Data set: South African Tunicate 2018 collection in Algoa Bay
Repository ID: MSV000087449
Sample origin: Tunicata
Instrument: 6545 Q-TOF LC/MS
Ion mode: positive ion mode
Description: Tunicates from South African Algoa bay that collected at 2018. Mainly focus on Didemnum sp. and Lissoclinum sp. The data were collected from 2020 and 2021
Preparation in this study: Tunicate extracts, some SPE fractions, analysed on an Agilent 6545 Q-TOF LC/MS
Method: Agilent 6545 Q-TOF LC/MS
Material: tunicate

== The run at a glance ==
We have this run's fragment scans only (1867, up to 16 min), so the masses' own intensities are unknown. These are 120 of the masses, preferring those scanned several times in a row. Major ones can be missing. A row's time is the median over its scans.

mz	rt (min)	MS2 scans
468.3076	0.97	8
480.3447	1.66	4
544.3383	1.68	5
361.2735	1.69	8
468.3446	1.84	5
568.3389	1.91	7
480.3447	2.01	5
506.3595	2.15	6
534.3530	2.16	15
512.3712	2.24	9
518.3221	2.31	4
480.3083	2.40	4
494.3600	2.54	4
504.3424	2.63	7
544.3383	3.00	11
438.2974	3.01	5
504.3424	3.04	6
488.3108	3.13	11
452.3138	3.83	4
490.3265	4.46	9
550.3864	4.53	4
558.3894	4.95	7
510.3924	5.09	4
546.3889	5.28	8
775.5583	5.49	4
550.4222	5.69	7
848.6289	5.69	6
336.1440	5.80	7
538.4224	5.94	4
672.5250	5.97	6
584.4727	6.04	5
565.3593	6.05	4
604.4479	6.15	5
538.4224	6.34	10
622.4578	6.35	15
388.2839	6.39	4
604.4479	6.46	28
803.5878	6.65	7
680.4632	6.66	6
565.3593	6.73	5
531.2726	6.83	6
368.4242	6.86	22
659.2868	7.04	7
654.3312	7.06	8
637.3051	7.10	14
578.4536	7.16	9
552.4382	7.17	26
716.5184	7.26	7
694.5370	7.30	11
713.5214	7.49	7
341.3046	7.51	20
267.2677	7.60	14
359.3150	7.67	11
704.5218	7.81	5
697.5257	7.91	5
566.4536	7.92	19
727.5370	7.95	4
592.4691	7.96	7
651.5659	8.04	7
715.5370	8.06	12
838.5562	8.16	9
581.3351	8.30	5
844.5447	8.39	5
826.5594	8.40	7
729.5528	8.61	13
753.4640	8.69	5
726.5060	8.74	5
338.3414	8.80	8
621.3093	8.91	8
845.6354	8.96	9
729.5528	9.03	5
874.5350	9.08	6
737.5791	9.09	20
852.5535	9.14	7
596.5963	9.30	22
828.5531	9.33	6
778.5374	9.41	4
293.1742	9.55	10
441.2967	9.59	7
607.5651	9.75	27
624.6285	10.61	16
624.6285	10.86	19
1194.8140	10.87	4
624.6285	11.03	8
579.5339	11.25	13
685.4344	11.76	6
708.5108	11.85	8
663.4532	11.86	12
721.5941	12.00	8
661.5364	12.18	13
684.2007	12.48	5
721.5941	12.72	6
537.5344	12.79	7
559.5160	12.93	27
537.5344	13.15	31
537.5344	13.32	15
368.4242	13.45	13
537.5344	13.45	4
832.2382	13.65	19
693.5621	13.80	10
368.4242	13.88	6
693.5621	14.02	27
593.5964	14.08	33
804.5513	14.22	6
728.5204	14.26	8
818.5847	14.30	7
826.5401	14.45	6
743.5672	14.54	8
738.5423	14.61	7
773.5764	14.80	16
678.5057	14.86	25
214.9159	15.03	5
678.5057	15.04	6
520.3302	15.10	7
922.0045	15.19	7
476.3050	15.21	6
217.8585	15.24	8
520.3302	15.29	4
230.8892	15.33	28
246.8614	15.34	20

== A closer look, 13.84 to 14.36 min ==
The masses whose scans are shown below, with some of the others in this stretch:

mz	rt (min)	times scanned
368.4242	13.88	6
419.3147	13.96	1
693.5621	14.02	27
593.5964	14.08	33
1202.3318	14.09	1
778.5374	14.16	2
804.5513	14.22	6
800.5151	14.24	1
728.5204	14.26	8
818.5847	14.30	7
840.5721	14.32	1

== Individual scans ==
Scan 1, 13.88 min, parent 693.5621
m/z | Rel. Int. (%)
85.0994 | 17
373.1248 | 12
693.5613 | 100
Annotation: Best ion formula, uncertain: C44H78KO3+. This ion alone may not settle the call.

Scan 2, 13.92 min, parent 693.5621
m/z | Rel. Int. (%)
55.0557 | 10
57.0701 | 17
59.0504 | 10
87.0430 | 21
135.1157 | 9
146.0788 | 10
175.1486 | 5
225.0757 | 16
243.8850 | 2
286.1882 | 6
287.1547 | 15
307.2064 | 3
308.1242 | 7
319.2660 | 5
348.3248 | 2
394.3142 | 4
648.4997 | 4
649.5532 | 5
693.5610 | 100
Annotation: Low-mass fragments fit 135.1157 C10H15+, 87.0430 C4H7O2+, 57.0701 C4H9+.

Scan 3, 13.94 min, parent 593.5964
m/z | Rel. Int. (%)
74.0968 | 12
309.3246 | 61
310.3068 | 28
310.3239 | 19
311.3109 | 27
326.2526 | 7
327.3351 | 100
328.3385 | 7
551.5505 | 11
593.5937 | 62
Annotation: Tentatively CCCCCCCCCCCCCCCCCC(=O)NCCNC(=O)CCCCCCCCCCCCCCCCC or a related isomer (C38H76N2O2, [M+H]+). Confidence 0.64. Class: Fatty Acyls.
Peak assignments:
- 74.0968 C4H12N+
- 309.3246 C20H41N2+
- 327.3351 C20H43N2O+
- 551.5505 C35H71N2O2+
- 593.5937 C38H77N2O2+ precursor

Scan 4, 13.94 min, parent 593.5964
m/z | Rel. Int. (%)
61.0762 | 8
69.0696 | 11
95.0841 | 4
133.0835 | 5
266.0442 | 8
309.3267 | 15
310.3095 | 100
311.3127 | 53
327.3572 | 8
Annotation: Tentatively CCCCCCCCCCCCCCCCCC(=O)NCCNC(=O)CCCCCCCCCCCCCCCCC or a related isomer (C38H76N2O2, [M+H]+). Confidence 0.61. Class: Fatty Acyls. A better scan would help confirm this.
Peak assignments:
- 61.0762 C2H9N2+
- 69.0696 C5H9+
- 309.3267 C20H41N2+
- 310.3095 C20H40NO+

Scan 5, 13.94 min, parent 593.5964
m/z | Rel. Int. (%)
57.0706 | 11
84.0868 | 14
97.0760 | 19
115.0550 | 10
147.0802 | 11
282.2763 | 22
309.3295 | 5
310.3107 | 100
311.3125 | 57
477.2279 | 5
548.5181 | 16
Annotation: Tentatively CCCCCCCCCCCCCCCCCC(=O)NCCNC(=O)CCCCCCCCCCCCCCCCC or a related isomer (C38H76N2O2, [M+H]+). Confidence 0.66.
Peak assignments:
- 57.0706 C4H9+
- 97.0760 C5H9N2+
- 147.0802 C10H11O+
- 310.3107 C20H40NO+

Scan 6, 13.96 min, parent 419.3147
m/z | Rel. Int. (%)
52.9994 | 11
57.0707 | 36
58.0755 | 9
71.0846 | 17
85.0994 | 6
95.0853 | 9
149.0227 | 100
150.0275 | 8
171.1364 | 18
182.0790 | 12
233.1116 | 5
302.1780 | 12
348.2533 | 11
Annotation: Tentatively Diisononyl phthalate, CC(C)CCCCCCOC(=O)c1ccccc1C(=O)OCCCCCCC(C)C or a related isomer (C26H42O4, [M+H]+). A better scan would help confirm this. Confidence 0.65.
Candidates for C26H42O4 [M+H]+, with the chance of each:
- Diisononyl phthalate, CC(C)CCCCCCOC(=O)c1ccccc1C(=O)OCCCCCCC(C)C (0.34)
- Bis(3,5,5-trimethylhexyl) phthalate, CC(CCOC(=O)c1ccccc1C(=O)OCCC(C)CC(C)(C)C)CC(C)(C)C (0.08)
- CC(C)CCCCCCCOC(=O)c1ccccc1C(=O)OCCCCCC(C)C (0.06)
- Dinonyl phthalate, CCCCCCCCCOC(=O)c1ccccc1C(=O)OCCCCCCCCC (0.03)
- bis(2,6-dimethylheptyl) benzene-1,2-dicarboxylate, CC(C)CCCC(C)COC(=O)c1ccccc1C(=O)OCC(C)CCCC(C)C (0.03)
- other (0.46)
Peak assignments:
- 57.0707 C4H9+
- 71.0846 C5H11+
- 95.0853 C7H11+
- 149.0227 C8H5O3+

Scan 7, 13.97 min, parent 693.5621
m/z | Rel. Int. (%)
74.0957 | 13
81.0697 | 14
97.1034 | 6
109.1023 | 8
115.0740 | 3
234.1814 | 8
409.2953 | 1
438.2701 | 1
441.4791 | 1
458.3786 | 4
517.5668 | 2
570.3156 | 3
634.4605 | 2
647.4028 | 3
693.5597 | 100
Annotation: Tentatively the lipid HexCer 31:0;O3 (C37H73NO9, [M+NH4]+). Confidence 0.51.
Peak assignments:
- 74.0957 C4H12N+
- 81.0697 C6H9+
- 438.2701 C20H40NO9+
- 441.4791 C28H61N2O+
- 693.5597 C37H77N2O9+ precursor

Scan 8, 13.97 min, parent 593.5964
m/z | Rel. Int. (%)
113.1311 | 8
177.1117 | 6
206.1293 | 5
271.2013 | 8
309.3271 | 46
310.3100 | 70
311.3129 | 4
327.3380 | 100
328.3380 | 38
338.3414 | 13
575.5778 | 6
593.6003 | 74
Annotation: [M+H]+ of C38H76N2O2; probably CCCCCCCCCCCCCCCCCC(=O)NCCNC(=O)CCCCCCCCCCCCCCCCC or a near isomer. Confidence 0.72. Class: Fatty Acyls.
Peak assignments:
- 309.3271 C20H41N2+
- 310.3100 C20H40NO+
- 327.3380 C20H43N2O+
- 338.3414 C22H44NO+
- 593.6003 C38H77N2O2+ precursor

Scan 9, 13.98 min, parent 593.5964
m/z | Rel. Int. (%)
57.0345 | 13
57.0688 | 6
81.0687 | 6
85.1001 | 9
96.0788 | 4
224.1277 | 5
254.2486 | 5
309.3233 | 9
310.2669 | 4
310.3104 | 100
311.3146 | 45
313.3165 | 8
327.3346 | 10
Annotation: Ion C38H77N2O2+, likely [M+H]+ of C38H76N2O2; structure open. A better scan would help confirm this. Confidence 0.74.
Candidates for C38H76N2O2 [M+H]+, with the chance of each:
- CCCCCCCCCCCCCCCCCC(=O)NCCNC(=O)CCCCCCCCCCCCCCCCC (0.31)
- CC(C)CCCCCCCCCCCCCCC(=O)NCCNC(=O)CCCCCCCCCCCCCCC(C)C (0.04)
- other (0.65)
Peak assignments:
- 57.0688 C4H9+
- 85.1001 C6H13+
- 254.2486 C16H32NO+
- 310.3104 C20H40NO+
- 327.3346 C20H43N2O+

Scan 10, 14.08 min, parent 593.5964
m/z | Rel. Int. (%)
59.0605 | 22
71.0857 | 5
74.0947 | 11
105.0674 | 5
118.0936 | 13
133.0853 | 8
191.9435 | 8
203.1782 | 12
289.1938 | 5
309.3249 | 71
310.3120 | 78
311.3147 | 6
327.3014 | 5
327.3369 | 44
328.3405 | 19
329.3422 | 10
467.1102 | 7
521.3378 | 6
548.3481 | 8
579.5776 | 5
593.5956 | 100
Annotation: Composition C38H77N2O2+; not identified further. A better scan would help confirm this. Confidence 0.98.
Peak assignments:
- 59.0605 C2H7N2+
- 71.0857 C5H11+
- 203.1782 C15H23+
- 309.3249 C20H41N2+
- 327.3014 C19H39N2O2+
- 327.3369 C20H43N2O+
- 593.5956 C38H77N2O2+ precursor

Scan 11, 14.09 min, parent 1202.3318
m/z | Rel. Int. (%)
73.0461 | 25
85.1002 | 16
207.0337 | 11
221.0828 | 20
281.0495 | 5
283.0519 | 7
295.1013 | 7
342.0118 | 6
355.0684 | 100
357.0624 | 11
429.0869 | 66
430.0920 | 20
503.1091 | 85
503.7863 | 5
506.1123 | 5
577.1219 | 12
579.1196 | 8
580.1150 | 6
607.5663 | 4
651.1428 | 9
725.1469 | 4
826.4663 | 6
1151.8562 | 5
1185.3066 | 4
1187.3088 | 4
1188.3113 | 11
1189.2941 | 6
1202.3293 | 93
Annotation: Likely siloxane background ion. Confidence 0.95.

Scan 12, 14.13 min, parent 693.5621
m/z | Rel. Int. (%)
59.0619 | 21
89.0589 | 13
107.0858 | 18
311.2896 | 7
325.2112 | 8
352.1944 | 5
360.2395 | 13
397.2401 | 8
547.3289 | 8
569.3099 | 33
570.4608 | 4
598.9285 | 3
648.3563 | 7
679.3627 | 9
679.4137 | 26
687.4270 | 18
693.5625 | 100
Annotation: Low-mass fragments fit 107.0858 C8H11+, 89.0589 C4H9O2+.

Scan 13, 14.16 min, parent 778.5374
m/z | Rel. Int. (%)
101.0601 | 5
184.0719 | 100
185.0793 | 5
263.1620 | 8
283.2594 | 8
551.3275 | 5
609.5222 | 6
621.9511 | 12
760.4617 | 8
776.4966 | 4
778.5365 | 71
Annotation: [M+H]+ of PC 36:6, C44H76NO8P (rule-based lipid annotation). Only the total of carbons and double bonds is known.
Peak assignments:
- 101.0601 C5H9O2+
- 778.5365 C44H77NO8P+ precursor

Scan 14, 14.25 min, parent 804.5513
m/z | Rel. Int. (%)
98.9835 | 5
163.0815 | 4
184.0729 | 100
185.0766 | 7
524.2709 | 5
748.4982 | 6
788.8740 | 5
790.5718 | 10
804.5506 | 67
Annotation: Lipid: PC 38:7 (C46H78NO8P, [M+H]+). Sum composition; the individual chains are not resolved.
Peak assignments:
- 98.9835 H4O4P+
- 804.5506 C46H79NO8P+ precursor

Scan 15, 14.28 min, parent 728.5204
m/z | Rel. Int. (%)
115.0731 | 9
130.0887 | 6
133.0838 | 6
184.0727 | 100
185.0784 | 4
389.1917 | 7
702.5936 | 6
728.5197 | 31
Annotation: PC 32:3, C40H74NO8P, [M+H]+; phosphatidylcholine by its class-specific fragments. Only the total of carbons and double bonds is known.

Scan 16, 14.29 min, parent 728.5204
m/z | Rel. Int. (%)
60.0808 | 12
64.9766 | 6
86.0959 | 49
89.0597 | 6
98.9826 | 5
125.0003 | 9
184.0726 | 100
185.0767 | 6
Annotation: Lipid: PC 32:3 (C40H74NO8P, [M+H]+). Only the total of carbons and double bonds is known.
Peak assignments:
- 60.0808 C3H10N+
- 86.0959 C5H12N+
- 125.0003 C2H6O4P+

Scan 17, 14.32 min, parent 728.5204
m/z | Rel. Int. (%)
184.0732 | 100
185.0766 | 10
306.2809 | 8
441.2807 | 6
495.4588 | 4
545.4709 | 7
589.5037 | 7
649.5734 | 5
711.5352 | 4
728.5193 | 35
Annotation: [M+H]+ of PC 32:3, C40H74NO8P (rule-based lipid annotation).

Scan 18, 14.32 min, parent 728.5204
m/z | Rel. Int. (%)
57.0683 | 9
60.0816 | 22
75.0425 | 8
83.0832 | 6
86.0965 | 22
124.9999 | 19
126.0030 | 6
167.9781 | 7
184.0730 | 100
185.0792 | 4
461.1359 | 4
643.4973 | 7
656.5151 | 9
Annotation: PC 32:3, C40H74NO8P, [M+H]+; phosphatidylcholine by its class-specific fragments.
Peak assignments:
- 60.0816 C3H10N+
- 86.0965 C5H12N+
- 124.9999 C2H6O4P+

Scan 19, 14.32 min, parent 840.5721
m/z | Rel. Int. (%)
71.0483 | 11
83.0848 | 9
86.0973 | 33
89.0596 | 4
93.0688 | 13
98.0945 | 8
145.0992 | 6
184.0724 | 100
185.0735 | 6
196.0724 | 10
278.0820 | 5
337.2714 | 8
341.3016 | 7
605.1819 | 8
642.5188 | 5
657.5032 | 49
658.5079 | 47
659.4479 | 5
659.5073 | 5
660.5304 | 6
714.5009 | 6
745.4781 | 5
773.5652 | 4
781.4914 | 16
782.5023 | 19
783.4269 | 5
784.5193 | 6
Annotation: Best ion formula, uncertain: C46H83NO10P+. Confidence 0.63.
Peak assignments:
- 71.0483 C4H7O+
- 83.0848 C6H11+
- 93.0688 C7H9+
- 196.0724 C6H15NO4P+
- 278.0820 C17H12NO3+
- 337.2714 C21H37O3+
- 642.5188 C37H73NO5P+
- 657.5032 C34H74O9P+
- 745.4781 C43H70O8P+
- 773.5652 C43H82O9P+

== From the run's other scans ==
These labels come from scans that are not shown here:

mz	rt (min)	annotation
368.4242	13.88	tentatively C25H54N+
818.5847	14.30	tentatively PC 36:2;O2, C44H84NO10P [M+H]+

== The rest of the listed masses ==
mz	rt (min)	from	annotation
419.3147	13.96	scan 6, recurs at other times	tentatively Diisononyl phthalate or an isomer, C26H42O4 [M+H]+, usually a lab contaminant (perhaps background, or a peak's tail)
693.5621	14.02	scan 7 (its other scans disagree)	tentatively HexCer 31:0;O3, C37H73NO9 [M+NH4]+
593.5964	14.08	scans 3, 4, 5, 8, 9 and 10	likely CCCCCCCCCCCCCCCCCC(=O)NCCNC(=O)CCCCCCCCCCCCCCCCC or an isomer, C38H76N2O2 [M+H]+, usually a lab contaminant
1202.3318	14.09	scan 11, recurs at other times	probably a siloxane background ion (perhaps background, or a peak's tail)
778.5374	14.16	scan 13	PC 36:6, C44H76NO8P [M+H]+
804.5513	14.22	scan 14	PC 38:7, C46H78NO8P [M+H]+
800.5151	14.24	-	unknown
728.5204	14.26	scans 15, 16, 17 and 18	PC 32:3, C40H74NO8P [M+H]+
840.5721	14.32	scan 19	tentatively C46H83NO10P+